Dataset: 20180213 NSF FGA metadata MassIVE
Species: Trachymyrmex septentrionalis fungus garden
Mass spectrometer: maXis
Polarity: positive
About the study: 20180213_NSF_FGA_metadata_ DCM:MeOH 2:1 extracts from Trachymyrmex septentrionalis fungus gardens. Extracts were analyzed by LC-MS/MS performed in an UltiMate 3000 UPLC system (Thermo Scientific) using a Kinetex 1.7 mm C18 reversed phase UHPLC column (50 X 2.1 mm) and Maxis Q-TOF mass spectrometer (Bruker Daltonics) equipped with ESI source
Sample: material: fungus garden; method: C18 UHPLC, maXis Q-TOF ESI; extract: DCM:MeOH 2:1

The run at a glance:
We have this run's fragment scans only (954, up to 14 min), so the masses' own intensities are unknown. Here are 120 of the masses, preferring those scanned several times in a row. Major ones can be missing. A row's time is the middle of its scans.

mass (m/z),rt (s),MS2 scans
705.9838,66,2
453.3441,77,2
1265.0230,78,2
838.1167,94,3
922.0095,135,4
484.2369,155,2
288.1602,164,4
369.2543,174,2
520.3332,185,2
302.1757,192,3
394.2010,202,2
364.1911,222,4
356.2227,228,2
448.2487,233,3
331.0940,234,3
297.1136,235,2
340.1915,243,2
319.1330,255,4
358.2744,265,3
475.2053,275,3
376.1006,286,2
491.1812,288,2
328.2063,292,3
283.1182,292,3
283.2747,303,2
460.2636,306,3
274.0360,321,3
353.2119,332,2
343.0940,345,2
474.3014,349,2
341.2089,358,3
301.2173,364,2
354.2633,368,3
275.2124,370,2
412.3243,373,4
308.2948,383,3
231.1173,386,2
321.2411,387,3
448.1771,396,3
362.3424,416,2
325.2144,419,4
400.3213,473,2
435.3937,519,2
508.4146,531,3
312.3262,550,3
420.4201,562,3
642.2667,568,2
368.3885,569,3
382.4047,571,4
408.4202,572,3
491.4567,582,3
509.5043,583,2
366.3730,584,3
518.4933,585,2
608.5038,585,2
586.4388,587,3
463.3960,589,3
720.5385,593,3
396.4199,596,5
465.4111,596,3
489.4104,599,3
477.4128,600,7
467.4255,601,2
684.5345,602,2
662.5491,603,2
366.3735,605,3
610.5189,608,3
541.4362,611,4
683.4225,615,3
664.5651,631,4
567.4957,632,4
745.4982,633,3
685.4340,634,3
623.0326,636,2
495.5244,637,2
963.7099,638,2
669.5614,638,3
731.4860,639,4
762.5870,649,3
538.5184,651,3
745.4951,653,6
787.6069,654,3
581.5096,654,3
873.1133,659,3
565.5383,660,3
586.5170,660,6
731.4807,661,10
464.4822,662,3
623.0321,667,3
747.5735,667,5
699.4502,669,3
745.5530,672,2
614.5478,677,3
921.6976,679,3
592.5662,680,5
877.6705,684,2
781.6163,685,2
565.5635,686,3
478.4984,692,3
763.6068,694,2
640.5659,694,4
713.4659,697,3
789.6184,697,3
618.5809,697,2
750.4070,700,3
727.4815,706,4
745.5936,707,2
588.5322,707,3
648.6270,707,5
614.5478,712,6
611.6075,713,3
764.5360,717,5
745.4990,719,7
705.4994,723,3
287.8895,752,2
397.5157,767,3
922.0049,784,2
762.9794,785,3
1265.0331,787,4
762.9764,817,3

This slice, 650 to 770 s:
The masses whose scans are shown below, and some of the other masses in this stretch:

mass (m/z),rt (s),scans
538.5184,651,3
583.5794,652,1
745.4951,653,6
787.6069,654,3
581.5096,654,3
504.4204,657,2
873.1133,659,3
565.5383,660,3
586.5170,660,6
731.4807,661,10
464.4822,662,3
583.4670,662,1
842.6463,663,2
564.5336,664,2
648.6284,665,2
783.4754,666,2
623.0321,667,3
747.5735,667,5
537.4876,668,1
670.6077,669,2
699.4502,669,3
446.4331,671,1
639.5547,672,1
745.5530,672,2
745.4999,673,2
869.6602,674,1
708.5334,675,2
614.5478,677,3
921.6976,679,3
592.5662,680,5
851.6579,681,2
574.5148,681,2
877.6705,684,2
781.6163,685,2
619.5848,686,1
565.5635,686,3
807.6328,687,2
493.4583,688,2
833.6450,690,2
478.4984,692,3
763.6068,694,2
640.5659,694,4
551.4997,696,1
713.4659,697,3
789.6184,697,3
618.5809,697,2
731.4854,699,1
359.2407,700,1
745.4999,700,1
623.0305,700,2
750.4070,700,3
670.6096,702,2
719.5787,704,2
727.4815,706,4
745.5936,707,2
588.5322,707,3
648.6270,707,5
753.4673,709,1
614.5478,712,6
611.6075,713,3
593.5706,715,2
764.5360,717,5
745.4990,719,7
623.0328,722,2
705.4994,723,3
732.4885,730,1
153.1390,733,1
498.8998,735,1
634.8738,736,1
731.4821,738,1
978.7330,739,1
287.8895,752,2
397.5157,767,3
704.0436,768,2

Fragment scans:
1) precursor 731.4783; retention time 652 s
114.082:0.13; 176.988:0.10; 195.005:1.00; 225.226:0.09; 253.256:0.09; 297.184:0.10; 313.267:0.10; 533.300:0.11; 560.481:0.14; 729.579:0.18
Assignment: Best ion formula, uncertain: C37H73NaO10P+.

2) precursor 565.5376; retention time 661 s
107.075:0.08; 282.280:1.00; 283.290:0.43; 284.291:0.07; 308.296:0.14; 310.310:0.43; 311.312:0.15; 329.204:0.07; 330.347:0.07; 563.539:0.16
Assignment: Best ion formula, uncertain: C36H70NO3+. What was isolated is the M+1 isotope of that ion. Confidence 0.75.

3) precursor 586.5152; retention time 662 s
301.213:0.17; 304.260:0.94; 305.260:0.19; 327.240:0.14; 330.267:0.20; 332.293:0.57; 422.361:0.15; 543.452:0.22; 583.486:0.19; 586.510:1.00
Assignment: Best ion formula, uncertain: C36H69NNaO3+. This ion alone may not settle the call.

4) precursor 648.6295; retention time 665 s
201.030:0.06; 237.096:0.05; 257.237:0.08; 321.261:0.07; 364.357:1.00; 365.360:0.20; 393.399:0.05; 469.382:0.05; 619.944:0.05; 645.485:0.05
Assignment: Best ion formula, uncertain: C42H82NO3+. Confidence 0.75.
Fragment ions: 364.357 C24H46NO+

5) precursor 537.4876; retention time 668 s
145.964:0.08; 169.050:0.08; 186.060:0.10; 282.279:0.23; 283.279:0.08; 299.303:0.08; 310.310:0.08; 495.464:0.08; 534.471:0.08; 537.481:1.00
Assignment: Best ion formula, uncertain: C34H65O4+.

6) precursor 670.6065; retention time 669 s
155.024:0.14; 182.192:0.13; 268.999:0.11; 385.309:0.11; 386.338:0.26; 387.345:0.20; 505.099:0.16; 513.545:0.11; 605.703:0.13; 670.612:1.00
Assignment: Best ion formula, uncertain: C42H81NNaO3+. This ion alone may not settle the call.

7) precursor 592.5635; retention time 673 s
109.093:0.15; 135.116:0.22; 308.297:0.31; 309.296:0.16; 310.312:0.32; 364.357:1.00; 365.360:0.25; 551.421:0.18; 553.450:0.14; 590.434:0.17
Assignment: Best ion formula, uncertain: C38H74NO3+.

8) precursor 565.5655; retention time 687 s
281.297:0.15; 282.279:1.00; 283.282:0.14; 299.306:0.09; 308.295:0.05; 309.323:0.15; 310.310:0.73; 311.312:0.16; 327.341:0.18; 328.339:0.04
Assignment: Likely N-[2-(hexadecanoylamino)ethyl]octadecanamide, CCCCCCCCCCCCCCCCCC(=O)NCCNC(=O)CCCCCCCCCCCCCCC or a close isomer (C36H72N2O2, [M+H]+). A better scan would help confirm this. Confidence 0.74.
Fragment ions: 310.310 C20H40NO+ | 308.295 C20H38NO+ | 299.306 C18H39N2O+ | 282.279 C18H36NO+

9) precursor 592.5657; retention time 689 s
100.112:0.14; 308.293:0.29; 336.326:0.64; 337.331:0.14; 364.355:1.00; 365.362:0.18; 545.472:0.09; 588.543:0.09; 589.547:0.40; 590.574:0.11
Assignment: Best ion formula, uncertain: C38H74NO3+. A better scan would help confirm this. Confidence 0.79.
Fragment ions: 364.355 C24H46NO+ | 336.326 C22H42NO+ | 308.293 C20H38NO+ | 100.112 C6H14N+

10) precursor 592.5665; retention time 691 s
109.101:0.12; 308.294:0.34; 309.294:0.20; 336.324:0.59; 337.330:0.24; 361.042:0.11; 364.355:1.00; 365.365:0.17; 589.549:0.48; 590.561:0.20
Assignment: Best ion formula, uncertain: C38H74NO3+. Confidence 0.57.
Fragment ions: 364.355 C24H46NO+ | 336.324 C22H42NO+ | 308.294 C20H38NO+ | 109.101 C8H13+

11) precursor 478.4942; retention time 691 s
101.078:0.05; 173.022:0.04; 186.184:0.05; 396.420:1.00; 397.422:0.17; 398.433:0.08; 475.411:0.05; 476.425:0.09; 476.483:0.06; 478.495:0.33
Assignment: Best ion formula, uncertain: C32H64NO+. Confidence 0.71.
Fragment ions: 478.495 C32H64NO+ (precursor) | 398.433 C26H56NO+ | 396.420 C26H54NO+ | 186.184 C11H24NO+

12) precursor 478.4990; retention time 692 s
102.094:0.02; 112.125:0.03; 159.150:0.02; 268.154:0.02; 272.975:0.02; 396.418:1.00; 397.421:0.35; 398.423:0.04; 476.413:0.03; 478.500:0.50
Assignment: Best ion formula, uncertain: C32H64NO+. Confidence 0.75.
Possible structures for C32H63NO [M+H]+ (probability): CCCCCCCCCCCCCCCCCCCCCCCCCC(=O)NC1CCCCC1 (in silico), p=0.10 | something else, p=0.90
Fragment ions: 478.500 C32H64NO+ (precursor) | 396.418 C26H54NO+

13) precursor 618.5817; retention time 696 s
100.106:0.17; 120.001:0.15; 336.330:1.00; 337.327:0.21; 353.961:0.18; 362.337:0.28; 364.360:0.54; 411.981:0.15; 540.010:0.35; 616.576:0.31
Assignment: No confident formula. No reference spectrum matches.

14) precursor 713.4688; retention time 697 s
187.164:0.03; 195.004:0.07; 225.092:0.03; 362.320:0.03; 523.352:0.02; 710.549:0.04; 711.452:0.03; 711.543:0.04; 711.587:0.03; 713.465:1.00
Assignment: Best ion formula, uncertain: C37H71NaO9P+. This ion alone may not settle the call.

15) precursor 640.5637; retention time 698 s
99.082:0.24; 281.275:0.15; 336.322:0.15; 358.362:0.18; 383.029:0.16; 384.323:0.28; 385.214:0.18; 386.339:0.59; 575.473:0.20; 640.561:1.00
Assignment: No confident formula. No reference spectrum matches.

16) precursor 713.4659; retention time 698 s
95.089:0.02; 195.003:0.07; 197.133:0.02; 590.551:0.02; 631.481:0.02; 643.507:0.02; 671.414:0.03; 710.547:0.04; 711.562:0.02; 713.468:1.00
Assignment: Best ion formula, uncertain: C37H71NaO9P+. This ion alone may not settle the call.

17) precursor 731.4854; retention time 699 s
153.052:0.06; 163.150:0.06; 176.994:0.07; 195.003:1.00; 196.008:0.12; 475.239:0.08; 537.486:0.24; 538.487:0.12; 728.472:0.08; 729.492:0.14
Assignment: C37H73NaO10P+; most likely C37H73O10P as [M+Na]+. No structure assigned. Confidence 0.74.
Fragment ions: 475.239 C21H41NaO8P+ | 195.003 C3H9NaO6P+ | 153.052 C6H10NaO3+

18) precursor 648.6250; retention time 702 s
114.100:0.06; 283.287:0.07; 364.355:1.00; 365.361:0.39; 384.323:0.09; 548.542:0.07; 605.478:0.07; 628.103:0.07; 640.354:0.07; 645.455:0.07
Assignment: Best ion formula, uncertain: C42H82NO3+. A better scan would help confirm this. Confidence 0.78.
Fragment ions: 548.542 C36H70NO2+ | 364.355 C24H46NO+

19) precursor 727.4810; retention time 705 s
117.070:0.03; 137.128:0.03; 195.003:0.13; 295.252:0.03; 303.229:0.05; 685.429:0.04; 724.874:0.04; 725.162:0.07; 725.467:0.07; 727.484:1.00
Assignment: Fragments with one fitting formula: 117.070 C9H9+. No confident formula. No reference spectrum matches.

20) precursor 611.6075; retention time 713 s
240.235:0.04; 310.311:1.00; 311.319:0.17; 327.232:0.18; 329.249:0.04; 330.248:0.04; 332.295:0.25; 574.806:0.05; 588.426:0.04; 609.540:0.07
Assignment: Best ion formula, uncertain: C38H79N2O3+. Confidence 0.57.
Possible structures for C38H75NO3 [M+NH4]+ (probability): 2-(octadecanoylamino)ethyl octadecanoate, CCCCCCCCCCCCCCCCCC(=O)NCCOC(=O)CCCCCCCCCCCCCCCCC, p=0.20 | something else, p=0.80
Fragment ions: 332.295 C22H38NO+ | 310.311 C20H40NO+

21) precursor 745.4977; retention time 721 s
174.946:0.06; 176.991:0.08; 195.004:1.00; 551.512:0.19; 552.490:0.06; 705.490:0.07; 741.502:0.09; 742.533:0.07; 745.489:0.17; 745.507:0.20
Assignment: Best ion formula, uncertain: C38H75NaO10P+.
Fragment ions: 745.489 C38H75NaO10P+ (precursor) | 176.991 C3H7NaO5P+

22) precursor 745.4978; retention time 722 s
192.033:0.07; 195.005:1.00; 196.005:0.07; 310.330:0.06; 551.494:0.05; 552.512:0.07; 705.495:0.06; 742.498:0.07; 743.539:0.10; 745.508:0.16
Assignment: C38H75NaO10P+; most likely C38H75O10P as [M+Na]+. No structure assigned. Confidence 0.90.

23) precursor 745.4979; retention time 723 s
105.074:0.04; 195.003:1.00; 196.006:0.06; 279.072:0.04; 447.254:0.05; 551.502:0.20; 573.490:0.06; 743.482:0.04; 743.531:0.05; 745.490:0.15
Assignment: Best ion formula, uncertain: C38H75NaO10P+.
Fragment ions: 745.490 C38H75NaO10P+ (precursor) | 573.490 C37H65O4+ | 195.003 C3H9NaO6P+

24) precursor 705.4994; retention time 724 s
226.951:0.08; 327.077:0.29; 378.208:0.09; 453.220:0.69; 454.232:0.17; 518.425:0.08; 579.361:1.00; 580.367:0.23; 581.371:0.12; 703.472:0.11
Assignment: Best ion formula, uncertain: C45H70O4P+. Confidence 0.54.
Possible structures for C45H69O4P [M+H]+ (probability): tris(2-nonylphenyl) phosphate, CCCCCCCCCc1ccccc1OP(=O)(Oc1ccccc1CCCCCCCCC)Oc1ccccc1CCCCCCCCC, p=0.19 | something else, p=0.81
Fragment ions: 581.371 C36H54O4P+ | 579.361 C36H52O4P+ | 453.220 C27H34O4P+ | 327.077 C18H16O4P+

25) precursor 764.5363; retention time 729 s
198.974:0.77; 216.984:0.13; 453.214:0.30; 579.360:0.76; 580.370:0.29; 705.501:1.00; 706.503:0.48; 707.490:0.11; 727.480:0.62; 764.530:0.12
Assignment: Best ion formula, uncertain: C40H79NO10P+. This ion alone may not settle the call. Confidence 0.66.
Fragment ions: 707.490 C37H72O10P+ | 705.501 C38H74O9P+ | 579.360 C29H56O9P+

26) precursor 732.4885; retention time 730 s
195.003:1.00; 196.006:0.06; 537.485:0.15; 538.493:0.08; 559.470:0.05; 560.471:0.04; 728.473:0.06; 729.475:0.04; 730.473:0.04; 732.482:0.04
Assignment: Best ion formula, uncertain: C37H73NaO10P+.

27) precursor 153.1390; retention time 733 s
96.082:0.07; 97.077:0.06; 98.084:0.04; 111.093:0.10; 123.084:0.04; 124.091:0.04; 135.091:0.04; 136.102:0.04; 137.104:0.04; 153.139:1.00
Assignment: Best ion formula, uncertain: C9H17N2+.

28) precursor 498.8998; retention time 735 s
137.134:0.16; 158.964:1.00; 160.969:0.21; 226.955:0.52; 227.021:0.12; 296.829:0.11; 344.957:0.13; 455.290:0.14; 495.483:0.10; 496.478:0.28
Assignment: Likely salt cluster ion. A better scan would help confirm this. Confidence 0.74.

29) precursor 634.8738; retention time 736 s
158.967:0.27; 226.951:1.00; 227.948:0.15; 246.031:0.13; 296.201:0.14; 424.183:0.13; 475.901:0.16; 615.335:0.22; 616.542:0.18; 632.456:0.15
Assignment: Likely salt cluster ion. A better scan would help confirm this. Confidence 0.78.

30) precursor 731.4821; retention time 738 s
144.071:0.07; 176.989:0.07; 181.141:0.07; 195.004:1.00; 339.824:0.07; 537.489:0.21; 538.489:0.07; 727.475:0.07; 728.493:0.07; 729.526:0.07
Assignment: Best ion formula, uncertain: C37H73NaO10P+.
Fragment ions: 537.489 C34H65O4+

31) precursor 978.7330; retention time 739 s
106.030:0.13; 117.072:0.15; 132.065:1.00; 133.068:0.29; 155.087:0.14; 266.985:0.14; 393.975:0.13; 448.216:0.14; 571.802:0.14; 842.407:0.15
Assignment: Fragments with one fitting formula: 132.065 C5H10NO3+. No confident formula. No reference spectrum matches.

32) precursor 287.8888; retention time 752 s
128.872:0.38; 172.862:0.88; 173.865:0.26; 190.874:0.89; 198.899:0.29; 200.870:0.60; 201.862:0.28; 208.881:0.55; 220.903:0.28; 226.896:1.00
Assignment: Best ion formula, uncertain: C4H5Cl2KNO5S+.

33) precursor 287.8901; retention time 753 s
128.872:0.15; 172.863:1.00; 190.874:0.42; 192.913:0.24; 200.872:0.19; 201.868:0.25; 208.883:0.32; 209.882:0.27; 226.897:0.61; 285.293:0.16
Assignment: Best ion formula, uncertain: C4H5Cl2KNO5S+. A better scan would help confirm this.

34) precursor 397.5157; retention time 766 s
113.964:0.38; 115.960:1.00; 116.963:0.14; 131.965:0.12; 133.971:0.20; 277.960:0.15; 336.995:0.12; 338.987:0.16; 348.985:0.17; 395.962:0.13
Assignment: Likely inorganic or metal-containing ion. A better scan would help confirm this. Confidence 0.59.

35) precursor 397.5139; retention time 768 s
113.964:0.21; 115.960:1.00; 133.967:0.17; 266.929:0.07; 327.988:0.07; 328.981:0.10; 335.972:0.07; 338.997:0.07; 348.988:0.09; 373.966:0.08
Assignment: Likely inorganic or metal-containing ion. A better scan would help confirm this. Confidence 0.77.

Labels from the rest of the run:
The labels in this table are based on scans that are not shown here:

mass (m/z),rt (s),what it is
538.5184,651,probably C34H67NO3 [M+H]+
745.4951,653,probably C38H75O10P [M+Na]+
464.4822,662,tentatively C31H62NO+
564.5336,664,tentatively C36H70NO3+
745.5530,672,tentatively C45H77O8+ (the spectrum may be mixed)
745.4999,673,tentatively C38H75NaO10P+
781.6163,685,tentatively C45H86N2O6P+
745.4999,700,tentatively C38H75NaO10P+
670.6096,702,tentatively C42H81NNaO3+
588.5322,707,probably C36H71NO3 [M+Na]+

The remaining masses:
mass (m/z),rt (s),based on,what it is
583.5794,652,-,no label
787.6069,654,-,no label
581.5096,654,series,"likely an ethoxylated polymer, in a series 44.026 Da apart in neutral mass"
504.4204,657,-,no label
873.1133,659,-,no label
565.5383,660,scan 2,perhaps an isotope peak of C36H70NO3+
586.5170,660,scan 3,tentatively C36H69NNaO3+
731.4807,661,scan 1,tentatively C37H73NaO10P+
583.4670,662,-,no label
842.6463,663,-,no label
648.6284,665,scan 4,tentatively C42H82NO3+
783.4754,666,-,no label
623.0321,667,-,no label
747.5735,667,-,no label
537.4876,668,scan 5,"tentatively C34H65O4+, in a PEG-type series, so probably a contaminant"
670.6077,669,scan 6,tentatively C42H81NNaO3+
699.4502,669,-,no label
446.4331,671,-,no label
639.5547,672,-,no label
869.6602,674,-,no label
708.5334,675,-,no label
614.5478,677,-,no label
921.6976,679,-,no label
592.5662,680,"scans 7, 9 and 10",tentatively C38H74NO3+
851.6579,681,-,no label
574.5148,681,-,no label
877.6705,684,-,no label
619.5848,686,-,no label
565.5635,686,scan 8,"likely N-[2-(hexadecanoylamino)ethyl]octadecanamide or an isomer, C36H72N2O2 [M+H]+, usually a lab contaminant"
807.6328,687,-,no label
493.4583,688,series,"likely an ethoxylated polymer, in a series 44.026 Da apart in neutral mass"
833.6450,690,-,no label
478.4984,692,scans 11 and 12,tentatively C32H64NO+
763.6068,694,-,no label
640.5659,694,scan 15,no label
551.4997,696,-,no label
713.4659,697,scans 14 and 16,tentatively C37H71NaO9P+
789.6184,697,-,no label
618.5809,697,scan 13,no label
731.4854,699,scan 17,probably C37H73O10P [M+Na]+
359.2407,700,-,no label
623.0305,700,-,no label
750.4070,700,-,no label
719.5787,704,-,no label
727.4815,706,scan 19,no label
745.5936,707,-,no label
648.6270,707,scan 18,tentatively C42H82NO3+
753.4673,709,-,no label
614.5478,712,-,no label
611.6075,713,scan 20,tentatively C38H79N2O3+
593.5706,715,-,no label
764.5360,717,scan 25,tentatively C40H79NO10P+
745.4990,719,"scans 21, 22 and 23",probably C38H75O10P [M+Na]+
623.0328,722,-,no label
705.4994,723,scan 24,tentatively C45H70O4P+
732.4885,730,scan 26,perhaps an isotope peak of C37H73NaO10P+
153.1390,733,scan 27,tentatively C9H17N2+
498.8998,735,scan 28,probably a salt cluster ion
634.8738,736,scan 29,probably a salt cluster ion
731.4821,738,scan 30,tentatively C37H73NaO10P+
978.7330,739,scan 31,no label
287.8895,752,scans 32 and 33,tentatively C4H5Cl2KNO5S+
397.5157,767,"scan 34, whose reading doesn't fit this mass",no label
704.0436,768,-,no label